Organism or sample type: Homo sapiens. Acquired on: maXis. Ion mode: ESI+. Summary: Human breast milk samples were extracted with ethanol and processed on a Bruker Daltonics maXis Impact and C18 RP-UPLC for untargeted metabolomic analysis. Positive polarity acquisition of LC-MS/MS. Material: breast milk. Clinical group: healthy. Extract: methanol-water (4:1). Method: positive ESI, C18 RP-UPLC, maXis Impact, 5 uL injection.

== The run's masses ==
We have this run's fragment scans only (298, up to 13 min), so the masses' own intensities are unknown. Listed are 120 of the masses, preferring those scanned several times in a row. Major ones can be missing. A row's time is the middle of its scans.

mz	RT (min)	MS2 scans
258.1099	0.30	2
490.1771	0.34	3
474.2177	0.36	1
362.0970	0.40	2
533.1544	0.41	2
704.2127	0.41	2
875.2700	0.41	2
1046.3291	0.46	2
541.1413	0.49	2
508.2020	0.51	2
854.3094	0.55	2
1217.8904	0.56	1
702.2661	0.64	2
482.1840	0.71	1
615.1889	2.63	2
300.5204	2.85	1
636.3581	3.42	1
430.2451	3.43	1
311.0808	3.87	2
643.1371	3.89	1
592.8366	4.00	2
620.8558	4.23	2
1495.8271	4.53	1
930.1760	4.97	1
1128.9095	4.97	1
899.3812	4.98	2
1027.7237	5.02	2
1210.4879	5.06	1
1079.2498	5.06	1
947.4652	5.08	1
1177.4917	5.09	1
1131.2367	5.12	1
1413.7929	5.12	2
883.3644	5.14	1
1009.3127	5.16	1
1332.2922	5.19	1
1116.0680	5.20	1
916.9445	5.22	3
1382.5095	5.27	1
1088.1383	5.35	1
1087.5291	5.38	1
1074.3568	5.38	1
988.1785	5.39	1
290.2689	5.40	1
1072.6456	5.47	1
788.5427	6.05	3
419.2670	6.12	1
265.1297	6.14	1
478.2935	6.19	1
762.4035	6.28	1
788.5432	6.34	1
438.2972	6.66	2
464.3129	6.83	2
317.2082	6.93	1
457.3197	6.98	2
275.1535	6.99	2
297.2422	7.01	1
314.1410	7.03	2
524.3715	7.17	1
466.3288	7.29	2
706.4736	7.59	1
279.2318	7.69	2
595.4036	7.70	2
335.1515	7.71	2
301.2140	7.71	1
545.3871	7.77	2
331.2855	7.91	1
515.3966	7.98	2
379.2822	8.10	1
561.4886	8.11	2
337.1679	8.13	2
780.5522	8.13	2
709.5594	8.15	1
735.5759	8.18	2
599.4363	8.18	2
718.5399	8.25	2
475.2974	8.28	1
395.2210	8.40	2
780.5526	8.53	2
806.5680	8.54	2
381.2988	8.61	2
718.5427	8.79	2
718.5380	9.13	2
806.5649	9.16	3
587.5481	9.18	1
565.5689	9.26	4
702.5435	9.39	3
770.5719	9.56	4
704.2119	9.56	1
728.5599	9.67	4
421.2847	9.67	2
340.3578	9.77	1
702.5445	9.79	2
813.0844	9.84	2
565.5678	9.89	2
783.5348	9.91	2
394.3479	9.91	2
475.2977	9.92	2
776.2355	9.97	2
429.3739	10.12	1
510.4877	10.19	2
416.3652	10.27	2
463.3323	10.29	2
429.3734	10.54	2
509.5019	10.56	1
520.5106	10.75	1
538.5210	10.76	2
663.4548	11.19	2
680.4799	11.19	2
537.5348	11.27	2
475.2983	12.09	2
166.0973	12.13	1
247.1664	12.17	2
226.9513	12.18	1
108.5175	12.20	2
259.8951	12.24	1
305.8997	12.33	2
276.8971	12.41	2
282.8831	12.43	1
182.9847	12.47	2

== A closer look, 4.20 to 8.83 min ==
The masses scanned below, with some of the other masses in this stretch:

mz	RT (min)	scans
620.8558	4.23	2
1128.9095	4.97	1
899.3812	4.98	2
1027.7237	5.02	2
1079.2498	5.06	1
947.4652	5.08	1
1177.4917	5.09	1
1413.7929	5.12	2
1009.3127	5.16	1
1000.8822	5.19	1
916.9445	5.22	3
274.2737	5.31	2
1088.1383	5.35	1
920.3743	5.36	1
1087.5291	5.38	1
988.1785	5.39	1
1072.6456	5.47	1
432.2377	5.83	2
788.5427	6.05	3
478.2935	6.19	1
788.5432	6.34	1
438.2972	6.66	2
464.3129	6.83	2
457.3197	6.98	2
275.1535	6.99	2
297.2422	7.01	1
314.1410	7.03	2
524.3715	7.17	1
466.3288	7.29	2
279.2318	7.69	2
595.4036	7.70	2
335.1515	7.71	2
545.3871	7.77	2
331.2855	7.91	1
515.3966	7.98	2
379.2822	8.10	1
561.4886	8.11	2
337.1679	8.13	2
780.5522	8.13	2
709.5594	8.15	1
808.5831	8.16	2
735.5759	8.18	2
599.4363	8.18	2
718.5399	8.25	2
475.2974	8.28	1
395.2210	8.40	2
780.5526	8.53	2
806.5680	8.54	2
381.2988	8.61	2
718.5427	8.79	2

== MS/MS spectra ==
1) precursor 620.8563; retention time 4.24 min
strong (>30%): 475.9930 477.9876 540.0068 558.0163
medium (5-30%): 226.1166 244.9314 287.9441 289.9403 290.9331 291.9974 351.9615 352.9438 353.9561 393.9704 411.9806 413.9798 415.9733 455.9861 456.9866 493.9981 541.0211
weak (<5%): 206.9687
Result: Likely inorganic or metal-containing ion. Estimated probability 0.80.

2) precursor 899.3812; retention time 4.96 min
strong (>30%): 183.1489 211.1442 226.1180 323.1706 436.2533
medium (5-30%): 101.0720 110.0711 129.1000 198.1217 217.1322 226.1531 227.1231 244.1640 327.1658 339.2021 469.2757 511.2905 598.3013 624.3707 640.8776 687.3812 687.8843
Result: Small ions: 110.0711 C5H8N3+. Commonly read as 110.0711 (histidine immonium), though other structures fit.

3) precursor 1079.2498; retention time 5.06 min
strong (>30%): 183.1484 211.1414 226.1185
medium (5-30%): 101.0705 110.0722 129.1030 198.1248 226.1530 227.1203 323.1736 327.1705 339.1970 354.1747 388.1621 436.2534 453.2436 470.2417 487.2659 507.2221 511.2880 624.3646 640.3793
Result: Small ions: 129.1030 C6H13N2O+, 101.0705 C4H9N2O+.

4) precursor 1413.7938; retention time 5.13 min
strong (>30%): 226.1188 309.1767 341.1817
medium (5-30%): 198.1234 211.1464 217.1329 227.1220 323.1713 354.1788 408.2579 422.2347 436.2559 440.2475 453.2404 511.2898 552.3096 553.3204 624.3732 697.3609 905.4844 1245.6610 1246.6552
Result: No confident match or formula.

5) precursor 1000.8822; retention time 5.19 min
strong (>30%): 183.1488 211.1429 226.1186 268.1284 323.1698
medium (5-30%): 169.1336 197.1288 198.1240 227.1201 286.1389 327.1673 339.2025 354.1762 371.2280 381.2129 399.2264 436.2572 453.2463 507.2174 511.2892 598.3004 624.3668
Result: No annotation.

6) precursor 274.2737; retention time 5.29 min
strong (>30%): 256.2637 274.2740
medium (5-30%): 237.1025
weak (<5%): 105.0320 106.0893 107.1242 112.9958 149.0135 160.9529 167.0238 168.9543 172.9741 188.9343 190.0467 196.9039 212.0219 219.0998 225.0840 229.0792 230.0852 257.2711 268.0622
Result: Best ion formula, uncertain: C16H36NO2+.

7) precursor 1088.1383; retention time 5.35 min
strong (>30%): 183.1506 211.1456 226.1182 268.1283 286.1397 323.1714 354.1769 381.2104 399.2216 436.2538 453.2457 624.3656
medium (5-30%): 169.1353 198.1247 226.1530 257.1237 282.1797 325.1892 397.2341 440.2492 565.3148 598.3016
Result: No annotation.

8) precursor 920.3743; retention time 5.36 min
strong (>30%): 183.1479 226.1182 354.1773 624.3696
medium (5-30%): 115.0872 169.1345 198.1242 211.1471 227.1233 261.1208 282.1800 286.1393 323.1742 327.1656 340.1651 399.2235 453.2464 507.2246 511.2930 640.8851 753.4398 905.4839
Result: Small ions: 169.1345 C9H17N2O+, 115.0872 C5H11N2O+.

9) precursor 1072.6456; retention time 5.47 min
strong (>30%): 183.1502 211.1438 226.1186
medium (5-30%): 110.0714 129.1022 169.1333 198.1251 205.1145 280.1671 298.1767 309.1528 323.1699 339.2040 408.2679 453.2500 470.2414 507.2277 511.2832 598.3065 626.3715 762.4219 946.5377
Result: Small ions: 110.0714 C5H8N3+. Commonly read as 110.0714 (histidine immonium), though other structures fit.

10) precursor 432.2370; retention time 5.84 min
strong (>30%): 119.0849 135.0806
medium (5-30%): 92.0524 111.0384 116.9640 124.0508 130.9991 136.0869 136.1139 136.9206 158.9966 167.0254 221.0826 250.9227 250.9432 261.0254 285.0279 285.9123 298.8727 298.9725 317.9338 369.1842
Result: Composition C24H34NO6+; not identified further. This scan alone may not settle the call. Estimated probability 0.96.
Assigned peaks:
135.0806 = C9H11O+
119.0849 = C9H11+

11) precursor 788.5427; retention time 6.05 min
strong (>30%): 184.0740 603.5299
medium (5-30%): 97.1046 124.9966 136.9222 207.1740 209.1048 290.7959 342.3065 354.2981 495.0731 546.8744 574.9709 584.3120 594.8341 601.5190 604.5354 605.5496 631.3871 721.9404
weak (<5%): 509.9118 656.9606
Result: Ion C42H79NO10P+, likely [M+H]+ of C42H78NO10P; structure open. Estimated probability 0.93. Class: Glycerophospholipids.
Assigned peaks:
605.5496 = C39H73O4+
601.5190 = C39H69O4+
207.1740 = C14H23O+
184.0740 = C5H15NO4P+

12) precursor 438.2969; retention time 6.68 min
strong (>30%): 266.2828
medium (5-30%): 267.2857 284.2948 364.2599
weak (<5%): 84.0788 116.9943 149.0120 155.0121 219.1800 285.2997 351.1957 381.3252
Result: Composition C21H45NO6P+; not identified further. This scan alone may not settle the call.

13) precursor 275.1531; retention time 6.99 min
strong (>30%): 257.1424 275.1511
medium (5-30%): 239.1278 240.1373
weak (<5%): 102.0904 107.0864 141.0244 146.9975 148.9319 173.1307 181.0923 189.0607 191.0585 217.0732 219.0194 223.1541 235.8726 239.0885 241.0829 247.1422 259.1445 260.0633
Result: Losses from the precursor: H2O to 257.1424. Small ions: 107.0864 C8H11+.

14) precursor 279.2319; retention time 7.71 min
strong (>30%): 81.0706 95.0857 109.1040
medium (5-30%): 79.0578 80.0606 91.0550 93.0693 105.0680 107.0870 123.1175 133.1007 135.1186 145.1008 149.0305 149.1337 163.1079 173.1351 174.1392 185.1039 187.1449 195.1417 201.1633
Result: Composition C18H31O2+; not identified further. This scan alone may not settle the call. Estimated probability 0.98.
Assigned peaks:
201.1633 = C15H21+
145.1008 = C11H13+
133.1007 = C10H13+
123.1175 = C9H15+
95.0857 = C7H11+
93.0693 = C7H9+
91.0550 = C7H7+
81.0706 = C6H9+

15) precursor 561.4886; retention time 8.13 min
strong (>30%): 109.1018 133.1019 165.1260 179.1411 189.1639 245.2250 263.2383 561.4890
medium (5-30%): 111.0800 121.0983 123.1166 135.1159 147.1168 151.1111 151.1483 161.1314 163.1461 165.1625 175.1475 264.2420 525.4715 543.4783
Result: Composition C36H65O4+; not identified further.

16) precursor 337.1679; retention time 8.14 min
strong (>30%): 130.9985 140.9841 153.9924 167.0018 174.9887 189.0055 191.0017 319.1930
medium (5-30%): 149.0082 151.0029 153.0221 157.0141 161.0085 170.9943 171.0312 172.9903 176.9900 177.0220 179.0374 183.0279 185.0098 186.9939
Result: Likely metal adduct ion. Estimated probability 0.71.

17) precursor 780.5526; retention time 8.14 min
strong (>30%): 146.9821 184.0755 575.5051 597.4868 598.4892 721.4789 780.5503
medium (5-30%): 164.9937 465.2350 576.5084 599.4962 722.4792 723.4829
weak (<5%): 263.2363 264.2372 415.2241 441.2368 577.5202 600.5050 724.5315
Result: A weak lead: PC 34:2, C42H80NO8P, [M+Na]+. Estimated probability 0.60.
Assigned peaks:
780.5503 = C42H80NNaO8P+ precursor
721.4789 = C39H71NaO8P+
575.5051 = C37H67O4+
441.2368 = C21H39NaO6P+
263.2363 = C18H31O+
184.0755 = C12H10NO+
146.9821 = C2H5NaO4P+

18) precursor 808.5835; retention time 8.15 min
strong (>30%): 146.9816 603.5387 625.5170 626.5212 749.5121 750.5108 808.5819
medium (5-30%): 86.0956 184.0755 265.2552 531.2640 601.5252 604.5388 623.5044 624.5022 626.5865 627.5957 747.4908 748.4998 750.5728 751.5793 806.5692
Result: Composition C44H84NNaO8P+; not identified further. Estimated probability 0.95. Class: Glycerophospholipids.
Assigned peaks:
808.5819 = C44H84NNaO8P+ precursor
749.5121 = C41H75NaO8P+
184.0755 = C12H10NO+
146.9816 = C2H5NaO4P+
86.0956 = C5H12N+

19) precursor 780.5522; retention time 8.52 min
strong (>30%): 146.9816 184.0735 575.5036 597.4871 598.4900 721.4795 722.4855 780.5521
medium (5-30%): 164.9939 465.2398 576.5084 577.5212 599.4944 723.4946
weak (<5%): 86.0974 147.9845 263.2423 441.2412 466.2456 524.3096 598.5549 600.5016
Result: Composition C42H80NNaO8P+; not identified further. Estimated probability 0.98. Class: Glycerophospholipids.
Assigned peaks:
780.5521 = C42H80NNaO8P+ precursor
723.4946 = C39H73NaO8P+
721.4795 = C39H71NaO8P+
577.5212 = C37H69O4+
465.2398 = C23H39NaO6P+
146.9816 = C2H5NaO4P+

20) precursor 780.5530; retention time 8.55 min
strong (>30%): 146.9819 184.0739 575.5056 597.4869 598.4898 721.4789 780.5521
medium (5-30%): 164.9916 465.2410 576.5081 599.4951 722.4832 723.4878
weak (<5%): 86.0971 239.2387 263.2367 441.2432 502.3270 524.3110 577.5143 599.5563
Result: Best ion formula, uncertain: C42H80NNaO8P+. Estimated probability 0.62. Class: Glycerophospholipids.
Assigned peaks:
780.5521 = C42H80NNaO8P+ precursor
721.4789 = C39H71NaO8P+
575.5056 = C37H67O4+
164.9916 = C2H7NaO5P+
146.9819 = C2H5NaO4P+

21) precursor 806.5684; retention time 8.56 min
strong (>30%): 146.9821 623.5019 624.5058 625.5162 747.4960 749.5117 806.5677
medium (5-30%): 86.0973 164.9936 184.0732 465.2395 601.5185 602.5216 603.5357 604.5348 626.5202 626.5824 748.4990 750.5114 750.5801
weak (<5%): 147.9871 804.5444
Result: Best ion formula, uncertain: C44H82NNaO8P+. Estimated probability 0.74. Class: Glycerophospholipids.
Assigned peaks:
806.5677 = C44H82NNaO8P+ precursor
749.5117 = C41H75NaO8P+
748.4990 = C41H74NaO8P+•
747.4960 = C41H73NaO8P+
465.2395 = C23H39NaO6P+
146.9821 = C2H5NaO4P+
86.0973 = C5H12N+

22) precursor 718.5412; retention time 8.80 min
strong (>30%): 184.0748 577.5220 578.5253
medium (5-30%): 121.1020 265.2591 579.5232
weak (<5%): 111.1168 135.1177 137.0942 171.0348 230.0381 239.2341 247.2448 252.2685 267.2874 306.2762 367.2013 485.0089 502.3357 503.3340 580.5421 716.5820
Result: Composition C39H77NO8P+; not identified further. Estimated probability 0.96. Class: Glycerophospholipids. This scan alone may not settle the call.
Assigned peaks:
577.5220 = C37H69O4+
121.1020 = C9H13+

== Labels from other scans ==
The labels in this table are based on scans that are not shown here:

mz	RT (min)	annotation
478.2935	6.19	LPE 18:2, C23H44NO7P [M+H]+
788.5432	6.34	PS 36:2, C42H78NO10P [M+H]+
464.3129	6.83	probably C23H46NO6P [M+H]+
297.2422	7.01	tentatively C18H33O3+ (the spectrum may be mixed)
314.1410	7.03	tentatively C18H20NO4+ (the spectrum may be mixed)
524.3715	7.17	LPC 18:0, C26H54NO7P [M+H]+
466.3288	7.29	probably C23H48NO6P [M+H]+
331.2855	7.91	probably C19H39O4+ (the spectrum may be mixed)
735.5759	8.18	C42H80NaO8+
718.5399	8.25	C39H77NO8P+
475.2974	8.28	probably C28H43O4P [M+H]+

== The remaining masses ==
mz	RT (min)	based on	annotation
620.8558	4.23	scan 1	probably an inorganic or metal-containing ion
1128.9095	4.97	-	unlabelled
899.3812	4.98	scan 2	unlabelled
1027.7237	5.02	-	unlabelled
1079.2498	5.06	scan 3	unlabelled
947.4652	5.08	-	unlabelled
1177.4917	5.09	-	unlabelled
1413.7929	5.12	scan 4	unlabelled
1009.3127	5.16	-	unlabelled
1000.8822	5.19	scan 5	unlabelled
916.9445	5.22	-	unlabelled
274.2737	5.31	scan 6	tentatively C16H36NO2+
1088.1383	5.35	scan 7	unlabelled
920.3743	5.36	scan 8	unlabelled
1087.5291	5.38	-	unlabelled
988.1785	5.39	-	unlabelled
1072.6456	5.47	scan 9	unlabelled
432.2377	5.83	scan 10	probably C24H34NO6+
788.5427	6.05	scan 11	probably C42H78NO10P [M+H]+
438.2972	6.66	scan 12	probably C21H45NO6P+
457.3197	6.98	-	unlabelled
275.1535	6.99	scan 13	unlabelled
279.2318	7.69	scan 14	probably C18H31O2+
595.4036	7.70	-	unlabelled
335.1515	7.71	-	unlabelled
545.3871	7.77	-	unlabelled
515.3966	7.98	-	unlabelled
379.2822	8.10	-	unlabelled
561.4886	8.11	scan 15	probably C36H65O4+
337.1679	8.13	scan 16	probably a metal adduct ion
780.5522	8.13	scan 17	tentatively PC 34:2, C42H80NO8P [M+Na]+
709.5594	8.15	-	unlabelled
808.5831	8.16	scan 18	C44H84NNaO8P+
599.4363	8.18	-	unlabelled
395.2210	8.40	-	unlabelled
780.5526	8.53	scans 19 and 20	C42H80NNaO8P+
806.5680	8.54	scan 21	tentatively C44H82NNaO8P+
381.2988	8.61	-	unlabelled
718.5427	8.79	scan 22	probably C39H77NO8P+